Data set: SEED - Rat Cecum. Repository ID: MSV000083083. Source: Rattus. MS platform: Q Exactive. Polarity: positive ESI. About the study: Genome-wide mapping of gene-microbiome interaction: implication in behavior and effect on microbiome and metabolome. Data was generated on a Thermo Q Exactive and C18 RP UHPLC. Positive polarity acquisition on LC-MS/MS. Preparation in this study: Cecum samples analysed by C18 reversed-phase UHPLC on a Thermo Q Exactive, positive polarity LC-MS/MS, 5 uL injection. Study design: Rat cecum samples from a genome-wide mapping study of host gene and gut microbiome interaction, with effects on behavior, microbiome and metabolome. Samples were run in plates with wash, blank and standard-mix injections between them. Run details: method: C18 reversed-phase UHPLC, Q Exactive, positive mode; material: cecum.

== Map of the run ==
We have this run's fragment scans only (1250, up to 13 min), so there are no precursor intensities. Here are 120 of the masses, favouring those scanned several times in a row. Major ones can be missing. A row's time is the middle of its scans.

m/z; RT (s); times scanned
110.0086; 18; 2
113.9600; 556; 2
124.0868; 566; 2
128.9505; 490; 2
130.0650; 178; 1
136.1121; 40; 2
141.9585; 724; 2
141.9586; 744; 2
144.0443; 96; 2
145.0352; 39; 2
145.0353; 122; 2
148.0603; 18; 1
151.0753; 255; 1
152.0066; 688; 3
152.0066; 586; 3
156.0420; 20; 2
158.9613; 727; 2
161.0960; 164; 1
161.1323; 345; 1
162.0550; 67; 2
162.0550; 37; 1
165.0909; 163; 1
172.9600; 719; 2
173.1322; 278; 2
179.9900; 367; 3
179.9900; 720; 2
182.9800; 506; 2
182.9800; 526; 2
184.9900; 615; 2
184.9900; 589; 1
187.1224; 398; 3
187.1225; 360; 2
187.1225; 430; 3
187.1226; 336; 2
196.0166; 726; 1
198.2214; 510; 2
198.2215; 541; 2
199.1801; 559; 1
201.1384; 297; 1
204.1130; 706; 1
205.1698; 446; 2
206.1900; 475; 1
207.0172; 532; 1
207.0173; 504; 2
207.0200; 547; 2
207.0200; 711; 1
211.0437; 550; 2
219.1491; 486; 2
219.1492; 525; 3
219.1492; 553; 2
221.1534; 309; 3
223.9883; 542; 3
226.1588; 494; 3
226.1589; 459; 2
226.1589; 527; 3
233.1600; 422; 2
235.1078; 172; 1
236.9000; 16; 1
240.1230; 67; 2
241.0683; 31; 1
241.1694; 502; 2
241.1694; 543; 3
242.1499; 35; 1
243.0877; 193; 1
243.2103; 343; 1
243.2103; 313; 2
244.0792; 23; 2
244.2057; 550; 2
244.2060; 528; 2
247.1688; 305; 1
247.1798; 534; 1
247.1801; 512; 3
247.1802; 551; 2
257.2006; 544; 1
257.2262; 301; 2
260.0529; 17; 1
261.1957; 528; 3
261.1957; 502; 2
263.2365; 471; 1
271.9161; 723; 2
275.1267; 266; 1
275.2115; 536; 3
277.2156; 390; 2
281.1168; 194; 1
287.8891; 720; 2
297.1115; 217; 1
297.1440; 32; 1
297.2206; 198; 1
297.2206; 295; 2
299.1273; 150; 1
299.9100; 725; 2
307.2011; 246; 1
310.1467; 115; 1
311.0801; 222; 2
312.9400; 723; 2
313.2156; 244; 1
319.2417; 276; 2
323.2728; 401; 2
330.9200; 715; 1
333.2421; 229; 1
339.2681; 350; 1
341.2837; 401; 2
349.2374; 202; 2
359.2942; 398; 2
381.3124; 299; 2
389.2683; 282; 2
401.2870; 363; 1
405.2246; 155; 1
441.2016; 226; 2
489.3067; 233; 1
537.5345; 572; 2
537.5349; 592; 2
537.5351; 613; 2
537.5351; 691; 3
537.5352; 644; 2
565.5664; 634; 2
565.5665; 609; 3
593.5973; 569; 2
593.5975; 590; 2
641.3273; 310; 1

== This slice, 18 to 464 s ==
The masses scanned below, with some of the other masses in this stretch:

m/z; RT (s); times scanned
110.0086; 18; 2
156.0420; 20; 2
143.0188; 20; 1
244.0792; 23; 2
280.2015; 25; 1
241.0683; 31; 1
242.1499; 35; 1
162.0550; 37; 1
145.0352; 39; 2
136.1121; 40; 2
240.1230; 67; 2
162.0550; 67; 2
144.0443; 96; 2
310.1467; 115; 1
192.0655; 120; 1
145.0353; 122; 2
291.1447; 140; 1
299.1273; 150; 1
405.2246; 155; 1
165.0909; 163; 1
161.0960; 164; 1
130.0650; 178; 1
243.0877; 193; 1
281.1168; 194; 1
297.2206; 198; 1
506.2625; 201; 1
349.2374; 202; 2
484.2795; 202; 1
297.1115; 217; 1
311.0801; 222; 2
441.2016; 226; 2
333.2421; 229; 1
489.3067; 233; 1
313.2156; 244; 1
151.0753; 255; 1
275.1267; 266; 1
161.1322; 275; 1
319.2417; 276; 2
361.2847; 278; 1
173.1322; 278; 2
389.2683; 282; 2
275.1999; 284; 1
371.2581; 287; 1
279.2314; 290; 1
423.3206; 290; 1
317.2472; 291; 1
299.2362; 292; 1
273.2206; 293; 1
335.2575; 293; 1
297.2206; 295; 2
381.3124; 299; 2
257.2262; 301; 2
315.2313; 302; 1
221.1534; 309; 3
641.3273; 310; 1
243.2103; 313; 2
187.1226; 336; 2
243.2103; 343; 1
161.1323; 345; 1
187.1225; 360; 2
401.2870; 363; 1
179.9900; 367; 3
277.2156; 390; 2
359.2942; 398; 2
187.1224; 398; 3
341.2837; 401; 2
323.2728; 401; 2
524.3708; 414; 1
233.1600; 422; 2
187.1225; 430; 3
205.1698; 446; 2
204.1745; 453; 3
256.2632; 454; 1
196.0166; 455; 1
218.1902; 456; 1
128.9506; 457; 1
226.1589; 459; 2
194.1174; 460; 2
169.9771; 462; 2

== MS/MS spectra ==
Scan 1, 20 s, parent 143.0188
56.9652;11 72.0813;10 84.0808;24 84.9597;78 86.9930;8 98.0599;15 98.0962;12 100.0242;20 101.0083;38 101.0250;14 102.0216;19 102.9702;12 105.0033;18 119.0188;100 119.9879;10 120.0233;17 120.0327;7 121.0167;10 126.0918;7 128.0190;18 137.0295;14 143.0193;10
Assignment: Neutral losses: C2H2O to 101.0083.

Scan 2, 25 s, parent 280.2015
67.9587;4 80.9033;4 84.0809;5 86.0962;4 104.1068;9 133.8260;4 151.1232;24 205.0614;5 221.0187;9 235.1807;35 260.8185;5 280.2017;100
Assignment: Neutral losses: CH3NO to 235.1807. Candidate ion formulas, none certain: C15H26N3O2+ 0.51. The first would be C15H25N3O2 as [M+H]+. Under C15H26N3O2+: assigned product ions: 235.1807 C14H23N2O+, 151.1232 C9H15N2+, 104.1068 C5H14NO+, 86.0962 C5H12N+, 84.0809 C5H10N+.

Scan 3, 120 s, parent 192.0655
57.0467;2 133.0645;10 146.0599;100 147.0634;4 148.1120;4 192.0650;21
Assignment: [M+H]+ of C10H9NO3; best candidate, uncertain: 5-hydroxyindole-3-acetic acid, O=C(O)Cc1c[nH]c2ccc(O)cc12. Likely class: Indoles and derivatives.
Peaks:
- 133.0645 = C9H9O+ (CHNO2 lost)
- 146.0599 = C9H8NO+ (CH2O2 lost)
- 192.0650 = C10H10NO3+ precursor
Ranked candidates for C10H9NO3 [M+H]+:
- 5-hydroxyindole-3-acetic acid, O=C(O)Cc1c[nH]c2ccc(O)cc12 55%
- (2-oxo-2,3-dihydro-1H-indol-3-yl)acetic acid, O=C(O)CC1C(O)=Nc2ccccc21 7%
- other 38%

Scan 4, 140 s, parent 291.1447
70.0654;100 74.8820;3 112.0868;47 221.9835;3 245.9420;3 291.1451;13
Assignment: Candidate ion formulas, none certain: C14H19N4O3+ 0.72. The first would be C14H18N4O3 as [M+H]+. Under C14H19N4O3+: peaks explained: 112.0868 C5H10N3+, 70.0654 C4H8N+.

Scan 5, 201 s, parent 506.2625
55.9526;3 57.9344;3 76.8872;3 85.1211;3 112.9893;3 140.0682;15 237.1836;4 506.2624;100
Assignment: [M+Na]+ of C27H37N3O5; best candidate, uncertain: CC(=O)NCCCCN(CCCNC(=O)CCc1ccc(O)cc1)C(=O)CCc1ccc(O)cc1. Another ion of the same compound would help confirm this.
Peaks:
- 140.0682 = C5H11NNaO2+
- 237.1836 = C13H23N3O+•
- 506.2624 = C27H37N3NaO5+ precursor

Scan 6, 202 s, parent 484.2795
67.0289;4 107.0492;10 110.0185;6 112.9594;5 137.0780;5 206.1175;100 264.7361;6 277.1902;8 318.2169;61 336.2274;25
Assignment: Appears at about the same time as scan 5, and together they fit one molecule, C27H37N3O5, as [M+Na]+ there and [M+H]+ here. [M+H]+ of C27H37N3O5; best candidate, uncertain: CC(=O)NCCCCN(CCCNC(=O)CCc1ccc(O)cc1)C(=O)CCc1ccc(O)cc1.
Peaks:
- 67.0289 = C3H3N2+
- 107.0492 = C7H7O+
- 206.1175 = C12H16NO2+
- 277.1902 = C16H25N2O2+
- 318.2169 = C18H28N3O2+
- 336.2274 = C18H30N3O3+
Ranked candidates for C27H37N3O5 [M+H]+:
- CC(=O)NCCCCN(CCCNC(=O)CCc1ccc(O)cc1)C(=O)CCc1ccc(O)cc1 64%
- other 36%

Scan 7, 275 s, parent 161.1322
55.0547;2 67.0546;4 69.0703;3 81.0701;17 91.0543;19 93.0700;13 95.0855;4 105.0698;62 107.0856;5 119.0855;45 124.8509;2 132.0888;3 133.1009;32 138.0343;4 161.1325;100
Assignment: Composition C12H17+; not identified further.
Peaks:
- 67.0546 = C5H7+ (C7H10 lost)
- 69.0703 = C5H9+ (C7H8 lost)
- 81.0701 = C6H9+ (C6H8 lost)
- 91.0543 = C7H7+ (C5H10 lost)
- 93.0700 = C7H9+ (C5H8 lost)
- 95.0855 = C7H11+ (C5H6 lost)
- 105.0698 = C8H9+ (C4H8 lost)
- 107.0856 = C8H11+ (C4H6 lost)
- 119.0855 = C9H11+ (C3H6 lost)
- 133.1009 = C10H13+ (C2H4 lost)
- 161.1325 = C12H17+ precursor

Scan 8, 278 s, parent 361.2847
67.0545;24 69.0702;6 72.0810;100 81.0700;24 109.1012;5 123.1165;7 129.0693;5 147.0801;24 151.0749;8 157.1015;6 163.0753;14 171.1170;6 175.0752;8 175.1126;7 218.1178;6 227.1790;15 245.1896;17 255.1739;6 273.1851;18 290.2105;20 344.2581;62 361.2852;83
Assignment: Composition C22H37N2O2+; not identified further.
Peaks:
- 67.0545 = C5H7+
- 69.0702 = C5H9+
- 72.0810 = C4H10N+
- 81.0700 = C6H9+
- 109.1012 = C8H13+
- 123.1165 = C9H15+
- 129.0693 = C10H9+
- 147.0801 = C10H11O+
- 151.0749 = C9H11O2+
- 157.1015 = C12H13+
- 163.0753 = C10H11O2+
- 171.1170 = C13H15+
- 175.0752 = C11H11O2+
- 218.1178 = C13H16NO2+
- 227.1790 = C17H23+
- 245.1896 = C17H25O+
- 273.1851 = C18H25O2+ (C4H12N2 lost)
- 290.2105 = C18H28NO2+ (C4H9N lost)
- 344.2581 = C22H34NO2+ (NH3 lost)
- 361.2852 = C22H37N2O2+ precursor

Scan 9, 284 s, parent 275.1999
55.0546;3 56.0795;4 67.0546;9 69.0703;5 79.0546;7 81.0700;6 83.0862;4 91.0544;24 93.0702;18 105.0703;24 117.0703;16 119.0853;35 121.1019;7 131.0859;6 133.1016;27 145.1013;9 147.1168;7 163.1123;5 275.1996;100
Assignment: Composition C18H27O2+; not identified further. Likely class: Fatty Acyls.
Peaks:
- 55.0546 = C4H7+
- 67.0546 = C5H7+
- 69.0703 = C5H9+
- 79.0546 = C6H7+
- 81.0700 = C6H9+
- 83.0862 = C6H11+
- 91.0544 = C7H7+
- 93.0702 = C7H9+
- 105.0703 = C8H9+
- 117.0703 = C9H9+
- 119.0853 = C9H11+
- 121.1019 = C9H13+
- 131.0859 = C10H11+
- 133.1016 = C10H13+
- 145.1013 = C11H13+
- 147.1168 = C11H15+
- 163.1123 = C11H15O+
- 275.1996 = C18H27O2+ precursor

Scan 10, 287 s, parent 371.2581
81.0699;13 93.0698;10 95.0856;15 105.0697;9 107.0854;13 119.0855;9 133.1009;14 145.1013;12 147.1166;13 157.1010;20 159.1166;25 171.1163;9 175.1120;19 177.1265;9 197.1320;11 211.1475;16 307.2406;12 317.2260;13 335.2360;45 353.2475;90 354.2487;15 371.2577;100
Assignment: Composition C24H35O3+; not identified further. Likely class: Steroids and steroid derivatives.
Peaks:
- 81.0699 = C6H9+
- 93.0698 = C7H9+
- 95.0856 = C7H11+
- 105.0697 = C8H9+
- 107.0854 = C8H11+
- 119.0855 = C9H11+
- 133.1009 = C10H13+
- 145.1013 = C11H13+
- 147.1166 = C11H15+
- 157.1010 = C12H13+
- 159.1166 = C12H15+
- 171.1163 = C13H15+
- 175.1120 = C12H15O+
- 177.1265 = C12H17O+
- 197.1320 = C15H17+
- 211.1475 = C16H19+
- 307.2406 = C23H31+ (CH2O2 + H2O lost)
- 317.2260 = C24H29+ (3 H2O lost)
- 335.2360 = C24H31O+ (2 H2O lost)
- 353.2475 = C24H33O2+ (H2O lost)
- 371.2577 = C24H35O3+ precursor

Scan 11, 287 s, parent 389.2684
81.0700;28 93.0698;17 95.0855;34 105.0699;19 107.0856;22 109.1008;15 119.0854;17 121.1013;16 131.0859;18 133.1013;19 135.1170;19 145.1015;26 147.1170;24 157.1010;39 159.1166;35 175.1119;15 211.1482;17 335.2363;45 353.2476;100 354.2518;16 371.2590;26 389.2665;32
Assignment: Composition C24H37O4+; not identified further. Likely class: Steroids and steroid derivatives.
Peaks:
- 81.0700 = C6H9+
- 93.0698 = C7H9+
- 95.0855 = C7H11+
- 105.0699 = C8H9+
- 107.0856 = C8H11+
- 109.1008 = C8H13+
- 119.0854 = C9H11+
- 121.1013 = C9H13+
- 131.0859 = C10H11+
- 133.1013 = C10H13+
- 135.1170 = C10H15+
- 145.1015 = C11H13+
- 147.1170 = C11H15+
- 157.1010 = C12H13+
- 159.1166 = C12H15+
- 175.1119 = C12H15O+
- 211.1482 = C16H19+
- 335.2363 = C24H31O+ (3 H2O lost)
- 353.2476 = C24H33O2+ (2 H2O lost)
- 371.2590 = C24H35O3+ (H2O lost)
- 389.2665 = C24H37O4+ precursor

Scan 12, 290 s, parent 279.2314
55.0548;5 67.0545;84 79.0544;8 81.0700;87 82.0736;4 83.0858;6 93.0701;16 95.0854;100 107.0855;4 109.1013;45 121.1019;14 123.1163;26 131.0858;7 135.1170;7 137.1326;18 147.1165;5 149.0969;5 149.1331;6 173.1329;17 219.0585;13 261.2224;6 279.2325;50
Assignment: Composition C18H31O2+; not identified further. Likely class: Fatty Acyls.
Peaks:
- 55.0548 = C4H7+
- 67.0545 = C5H7+
- 79.0544 = C6H7+
- 81.0700 = C6H9+
- 83.0858 = C6H11+
- 93.0701 = C7H9+
- 95.0854 = C7H11+
- 107.0855 = C8H11+
- 109.1013 = C8H13+
- 121.1019 = C9H13+
- 123.1163 = C9H15+
- 131.0858 = C10H11+
- 135.1170 = C10H15+
- 137.1326 = C10H17+
- 147.1165 = C11H15+
- 149.0969 = C10H13O+
- 149.1331 = C11H17+
- 279.2325 = C18H31O2+ precursor

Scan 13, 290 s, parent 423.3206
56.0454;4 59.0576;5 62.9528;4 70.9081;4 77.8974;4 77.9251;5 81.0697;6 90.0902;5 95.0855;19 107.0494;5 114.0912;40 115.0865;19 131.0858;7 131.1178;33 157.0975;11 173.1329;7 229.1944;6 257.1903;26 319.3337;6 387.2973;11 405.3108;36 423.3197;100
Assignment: C24H43N2O4+; most likely C24H42N2O4 as [M+H]+. No structure assigned.
Peaks:
- 81.0697 = C6H9+
- 95.0855 = C7H11+
- 107.0494 = C7H7O+
- 114.0912 = C6H12NO+
- 115.0865 = C5H11N2O+
- 131.0858 = C10H11+
- 131.1178 = C6H15N2O+
- 157.0975 = C7H13N2O2+
- 173.1329 = C13H17+
- 229.1944 = C17H25+
- 405.3108 = C24H41N2O3+ (H2O lost)
- 423.3197 = C24H43N2O4+ precursor

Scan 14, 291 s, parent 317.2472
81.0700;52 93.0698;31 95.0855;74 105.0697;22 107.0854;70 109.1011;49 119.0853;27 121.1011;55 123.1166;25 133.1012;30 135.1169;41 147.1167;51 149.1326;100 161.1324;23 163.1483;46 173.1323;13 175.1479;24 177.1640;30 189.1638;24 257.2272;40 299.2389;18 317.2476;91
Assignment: Composition C21H33O2+; not identified further.
Peaks:
- 81.0700 = C6H9+
- 93.0698 = C7H9+
- 95.0855 = C7H11+
- 105.0697 = C8H9+
- 107.0854 = C8H11+
- 109.1011 = C8H13+
- 119.0853 = C9H11+
- 121.1011 = C9H13+
- 123.1166 = C9H15+
- 133.1012 = C10H13+
- 135.1169 = C10H15+
- 147.1167 = C11H15+
- 149.1326 = C11H17+
- 161.1324 = C12H17+
- 163.1483 = C12H19+
- 173.1323 = C13H17+
- 175.1479 = C13H19+
- 177.1640 = C13H21+
- 189.1638 = C14H21+
- 257.2272 = C19H29+ (C2H4O2 lost)
- 317.2476 = C21H33O2+ precursor

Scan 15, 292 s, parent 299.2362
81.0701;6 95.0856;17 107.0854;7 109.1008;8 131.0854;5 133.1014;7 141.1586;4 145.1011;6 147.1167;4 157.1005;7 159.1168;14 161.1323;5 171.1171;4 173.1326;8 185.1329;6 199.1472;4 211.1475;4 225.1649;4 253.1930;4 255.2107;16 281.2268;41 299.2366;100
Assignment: Composition C21H31O+; not identified further. Likely class: Steroids and steroid derivatives.
Peaks:
- 81.0701 = C6H9+
- 95.0856 = C7H11+
- 107.0854 = C8H11+
- 109.1008 = C8H13+
- 131.0854 = C10H11+
- 133.1014 = C10H13+
- 145.1011 = C11H13+
- 147.1167 = C11H15+
- 157.1005 = C12H13+
- 159.1168 = C12H15+
- 161.1323 = C12H17+
- 171.1171 = C13H15+
- 173.1326 = C13H17+
- 185.1329 = C14H17+
- 199.1472 = C15H19+
- 211.1475 = C16H19+ (C5H12O lost)
- 255.2107 = C19H27+ (C2H4O lost)
- 281.2268 = C21H29+ (H2O lost)
- 299.2366 = C21H31O+ precursor

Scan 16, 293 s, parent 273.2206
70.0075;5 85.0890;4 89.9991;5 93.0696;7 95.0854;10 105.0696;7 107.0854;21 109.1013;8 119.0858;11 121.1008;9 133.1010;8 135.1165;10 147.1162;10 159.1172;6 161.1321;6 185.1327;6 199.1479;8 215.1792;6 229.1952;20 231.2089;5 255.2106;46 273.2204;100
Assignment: Composition C19H29O+; not identified further. Likely class: Steroids and steroid derivatives.
Peaks:
- 93.0696 = C7H9+
- 95.0854 = C7H11+
- 105.0696 = C8H9+
- 107.0854 = C8H11+
- 109.1013 = C8H13+
- 119.0858 = C9H11+
- 121.1008 = C9H13+
- 133.1010 = C10H13+
- 135.1165 = C10H15+
- 147.1162 = C11H15+
- 159.1172 = C12H15+
- 161.1321 = C12H17+
- 185.1327 = C14H17+ (C5H12O lost)
- 199.1479 = C15H19+ (C4H10O lost)
- 215.1792 = C16H23+ (C3H6O lost)
- 229.1952 = C17H25+ (C2H4O lost)
- 255.2106 = C19H27+ (H2O lost)
- 273.2204 = C19H29O+ precursor

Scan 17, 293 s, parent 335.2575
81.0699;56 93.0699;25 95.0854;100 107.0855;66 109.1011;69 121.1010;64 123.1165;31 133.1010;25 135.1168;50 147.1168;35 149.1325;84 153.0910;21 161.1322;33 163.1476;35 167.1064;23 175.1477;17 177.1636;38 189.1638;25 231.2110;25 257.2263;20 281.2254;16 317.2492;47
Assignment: Composition C21H35O3+; not identified further.
Peaks:
- 81.0699 = C6H9+
- 93.0699 = C7H9+
- 95.0854 = C7H11+
- 107.0855 = C8H11+
- 109.1011 = C8H13+
- 121.1010 = C9H13+
- 123.1165 = C9H15+
- 133.1010 = C10H13+
- 135.1168 = C10H15+
- 147.1168 = C11H15+
- 149.1325 = C11H17+
- 153.0910 = C9H13O2+
- 161.1322 = C12H17+
- 163.1476 = C12H19+
- 167.1064 = C10H15O2+
- 175.1477 = C13H19+
- 177.1636 = C13H21+
- 189.1638 = C14H21+
- 231.2110 = C17H27+
- 257.2263 = C19H29+ (C2H6O3 lost)
- 281.2254 = C21H29+ (3 H2O lost)

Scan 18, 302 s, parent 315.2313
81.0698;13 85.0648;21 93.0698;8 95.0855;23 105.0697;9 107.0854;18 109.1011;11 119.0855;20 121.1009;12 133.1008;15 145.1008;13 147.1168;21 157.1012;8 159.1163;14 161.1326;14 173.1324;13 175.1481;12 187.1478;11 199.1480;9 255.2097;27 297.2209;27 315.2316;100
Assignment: Composition C21H31O2+; not identified further. Likely class: Steroids and steroid derivatives.
Peaks:
- 81.0698 = C6H9+
- 85.0648 = C5H9O+
- 93.0698 = C7H9+
- 95.0855 = C7H11+
- 105.0697 = C8H9+
- 107.0854 = C8H11+
- 109.1011 = C8H13+
- 119.0855 = C9H11+
- 121.1009 = C9H13+
- 133.1008 = C10H13+
- 145.1008 = C11H13+
- 147.1168 = C11H15+
- 157.1012 = C12H13+
- 159.1163 = C12H15+
- 161.1326 = C12H17+
- 173.1324 = C13H17+
- 175.1481 = C13H19+
- 187.1478 = C14H19+
- 199.1480 = C15H19+
- 255.2097 = C19H27+ (C2H4O2 lost)
- 297.2209 = C21H29O+ (H2O lost)
- 315.2316 = C21H31O2+ precursor

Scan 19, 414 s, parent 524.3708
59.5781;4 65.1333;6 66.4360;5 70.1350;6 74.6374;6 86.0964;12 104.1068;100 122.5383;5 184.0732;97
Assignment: Composition C26H55NO7P+; not identified further. Likely class: Glycerophospholipids.
Peaks:
- 86.0964 = C5H12N+
- 104.1068 = C5H14NO+
- 184.0732 = C5H15NO4P+

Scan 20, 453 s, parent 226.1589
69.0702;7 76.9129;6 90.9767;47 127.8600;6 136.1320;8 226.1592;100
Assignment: Tentative composition C16H20N+.

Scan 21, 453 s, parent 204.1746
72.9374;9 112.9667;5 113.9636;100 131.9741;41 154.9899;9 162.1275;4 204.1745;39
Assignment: Composition C14H22N+; not identified further. Another ion of the same compound would help confirm this. Much of the strong signal is not assigned to this ion.

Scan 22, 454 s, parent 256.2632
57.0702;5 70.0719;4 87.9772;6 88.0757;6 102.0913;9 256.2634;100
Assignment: C16H34NO+; most likely C16H33NO as [M+H]+. No structure assigned.
Peaks:
- 57.0702 = C4H9+
- 88.0757 = C4H10NO+
- 102.0913 = C5H12NO+
- 256.2634 = C16H34NO+ precursor
Ranked candidates for C16H33NO [M+H]+:
- 4-Dodecylmorpholine, CCCCCCCCCCCCN1CCOCC1 37%
- Palmitamide, CCCCCCCCCCCCCCCC(N)=O 13%
- other 50%

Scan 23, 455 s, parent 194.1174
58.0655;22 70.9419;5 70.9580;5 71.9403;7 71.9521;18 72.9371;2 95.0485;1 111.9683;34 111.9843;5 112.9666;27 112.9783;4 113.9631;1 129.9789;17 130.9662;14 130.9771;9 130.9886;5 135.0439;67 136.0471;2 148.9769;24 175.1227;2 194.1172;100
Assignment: C11H16NO2+; most likely C11H16NO2 as [M]+. No structure assigned.

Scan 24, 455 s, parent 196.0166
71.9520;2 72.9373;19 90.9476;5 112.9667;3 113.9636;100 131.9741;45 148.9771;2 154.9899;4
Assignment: Reads as inorganic or metal-containing ion.

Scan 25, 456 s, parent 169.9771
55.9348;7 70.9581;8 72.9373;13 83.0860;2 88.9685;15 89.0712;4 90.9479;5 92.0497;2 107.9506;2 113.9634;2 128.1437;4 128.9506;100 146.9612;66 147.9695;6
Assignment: Reads as inorganic or metal-containing ion.

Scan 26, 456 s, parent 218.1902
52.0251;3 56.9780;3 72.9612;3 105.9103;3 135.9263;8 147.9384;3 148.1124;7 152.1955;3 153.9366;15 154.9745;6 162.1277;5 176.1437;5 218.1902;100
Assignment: Composition C15H24N+; not identified further. This scan alone may not settle the call.

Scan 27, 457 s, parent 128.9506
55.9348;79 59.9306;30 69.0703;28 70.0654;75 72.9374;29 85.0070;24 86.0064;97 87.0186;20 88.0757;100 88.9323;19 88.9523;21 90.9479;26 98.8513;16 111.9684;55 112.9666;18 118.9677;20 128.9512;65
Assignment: Likely iron adduct ion: FeC2H3NO2+. This scan alone may not settle the call.

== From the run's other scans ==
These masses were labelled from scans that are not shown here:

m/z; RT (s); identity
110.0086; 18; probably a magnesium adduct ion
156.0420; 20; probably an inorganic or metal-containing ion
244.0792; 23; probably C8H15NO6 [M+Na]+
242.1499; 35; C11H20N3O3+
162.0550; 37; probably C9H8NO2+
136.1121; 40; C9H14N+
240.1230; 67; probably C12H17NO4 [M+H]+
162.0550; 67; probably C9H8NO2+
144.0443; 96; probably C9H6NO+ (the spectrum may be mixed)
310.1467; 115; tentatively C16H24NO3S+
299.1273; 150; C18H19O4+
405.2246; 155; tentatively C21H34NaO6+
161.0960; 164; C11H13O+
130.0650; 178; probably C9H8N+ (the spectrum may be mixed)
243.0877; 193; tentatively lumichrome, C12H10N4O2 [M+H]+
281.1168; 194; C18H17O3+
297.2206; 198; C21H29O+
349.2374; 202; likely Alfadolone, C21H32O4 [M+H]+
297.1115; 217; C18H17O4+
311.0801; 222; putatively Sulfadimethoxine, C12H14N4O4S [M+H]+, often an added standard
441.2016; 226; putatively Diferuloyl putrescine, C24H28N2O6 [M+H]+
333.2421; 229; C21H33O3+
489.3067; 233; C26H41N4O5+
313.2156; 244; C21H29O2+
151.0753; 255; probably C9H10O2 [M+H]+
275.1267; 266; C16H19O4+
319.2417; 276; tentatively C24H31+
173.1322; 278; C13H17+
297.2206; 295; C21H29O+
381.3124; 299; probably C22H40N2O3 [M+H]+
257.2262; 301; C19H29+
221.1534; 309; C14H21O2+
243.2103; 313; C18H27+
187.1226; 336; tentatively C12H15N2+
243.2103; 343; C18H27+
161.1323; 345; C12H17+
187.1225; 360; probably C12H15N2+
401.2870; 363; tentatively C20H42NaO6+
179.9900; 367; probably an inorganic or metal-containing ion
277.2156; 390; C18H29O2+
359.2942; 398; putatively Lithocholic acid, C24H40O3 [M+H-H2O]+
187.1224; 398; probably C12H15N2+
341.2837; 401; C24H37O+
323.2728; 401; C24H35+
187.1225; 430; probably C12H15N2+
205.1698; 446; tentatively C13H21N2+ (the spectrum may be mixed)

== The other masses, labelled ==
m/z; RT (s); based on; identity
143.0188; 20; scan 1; no label
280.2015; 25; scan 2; no label
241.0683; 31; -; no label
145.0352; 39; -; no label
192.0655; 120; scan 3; tentatively 5-hydroxyindole-3-acetic acid, C10H9NO3 [M+H]+
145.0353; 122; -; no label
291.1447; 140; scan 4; no label
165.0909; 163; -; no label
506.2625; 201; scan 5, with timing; probably [M+Na]+ of the molecule that gives 484.2795 (C27H37N3O5)
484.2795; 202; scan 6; tentatively CC(=O)NCCCCN(CCCNC(=O)CCc1ccc(O)cc1)C(=O)CCc1ccc(O)cc1, C27H37N3O5 [M+H]+
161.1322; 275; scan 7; C12H17+
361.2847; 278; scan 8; C22H37N2O2+
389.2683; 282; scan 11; C24H37O4+
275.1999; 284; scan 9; C18H27O2+
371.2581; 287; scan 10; C24H35O3+
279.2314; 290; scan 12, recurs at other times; C18H31O2+ (perhaps background, or a peak's tail)
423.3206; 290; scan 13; probably C24H42N2O4 [M+H]+
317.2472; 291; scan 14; C21H33O2+
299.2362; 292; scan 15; C21H31O+
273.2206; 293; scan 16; C19H29O+
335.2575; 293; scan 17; C21H35O3+
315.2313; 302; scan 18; C21H31O2+
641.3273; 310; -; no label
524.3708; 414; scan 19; C26H55NO7P+
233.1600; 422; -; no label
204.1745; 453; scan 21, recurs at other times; probably C14H22N+ (the spectrum may be mixed) (perhaps background, or a peak's tail)
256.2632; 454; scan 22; probably C16H33NO [M+H]+
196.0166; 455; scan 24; probably an inorganic or metal-containing ion
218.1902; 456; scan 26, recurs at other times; probably C15H24N+ (perhaps background, or a peak's tail)
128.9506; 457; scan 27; probably an iron adduct ion
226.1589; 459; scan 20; tentatively C16H20N+
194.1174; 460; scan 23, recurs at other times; probably C11H16NO2 [M]+ (perhaps background, or a peak's tail)
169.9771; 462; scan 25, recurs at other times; probably an inorganic or metal-containing ion (perhaps background, or a peak's tail)

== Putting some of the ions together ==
- At 202 s, 2 masses probably come from one molecule, tentatively CC(=O)NCCCCN(CCCNC(=O)CCc1ccc(O)cc1)C(=O)CCc1ccc(O)cc1 (C27H37N3O5): 484.2795 [M+H]+ and 506.2625 [M+Na]+.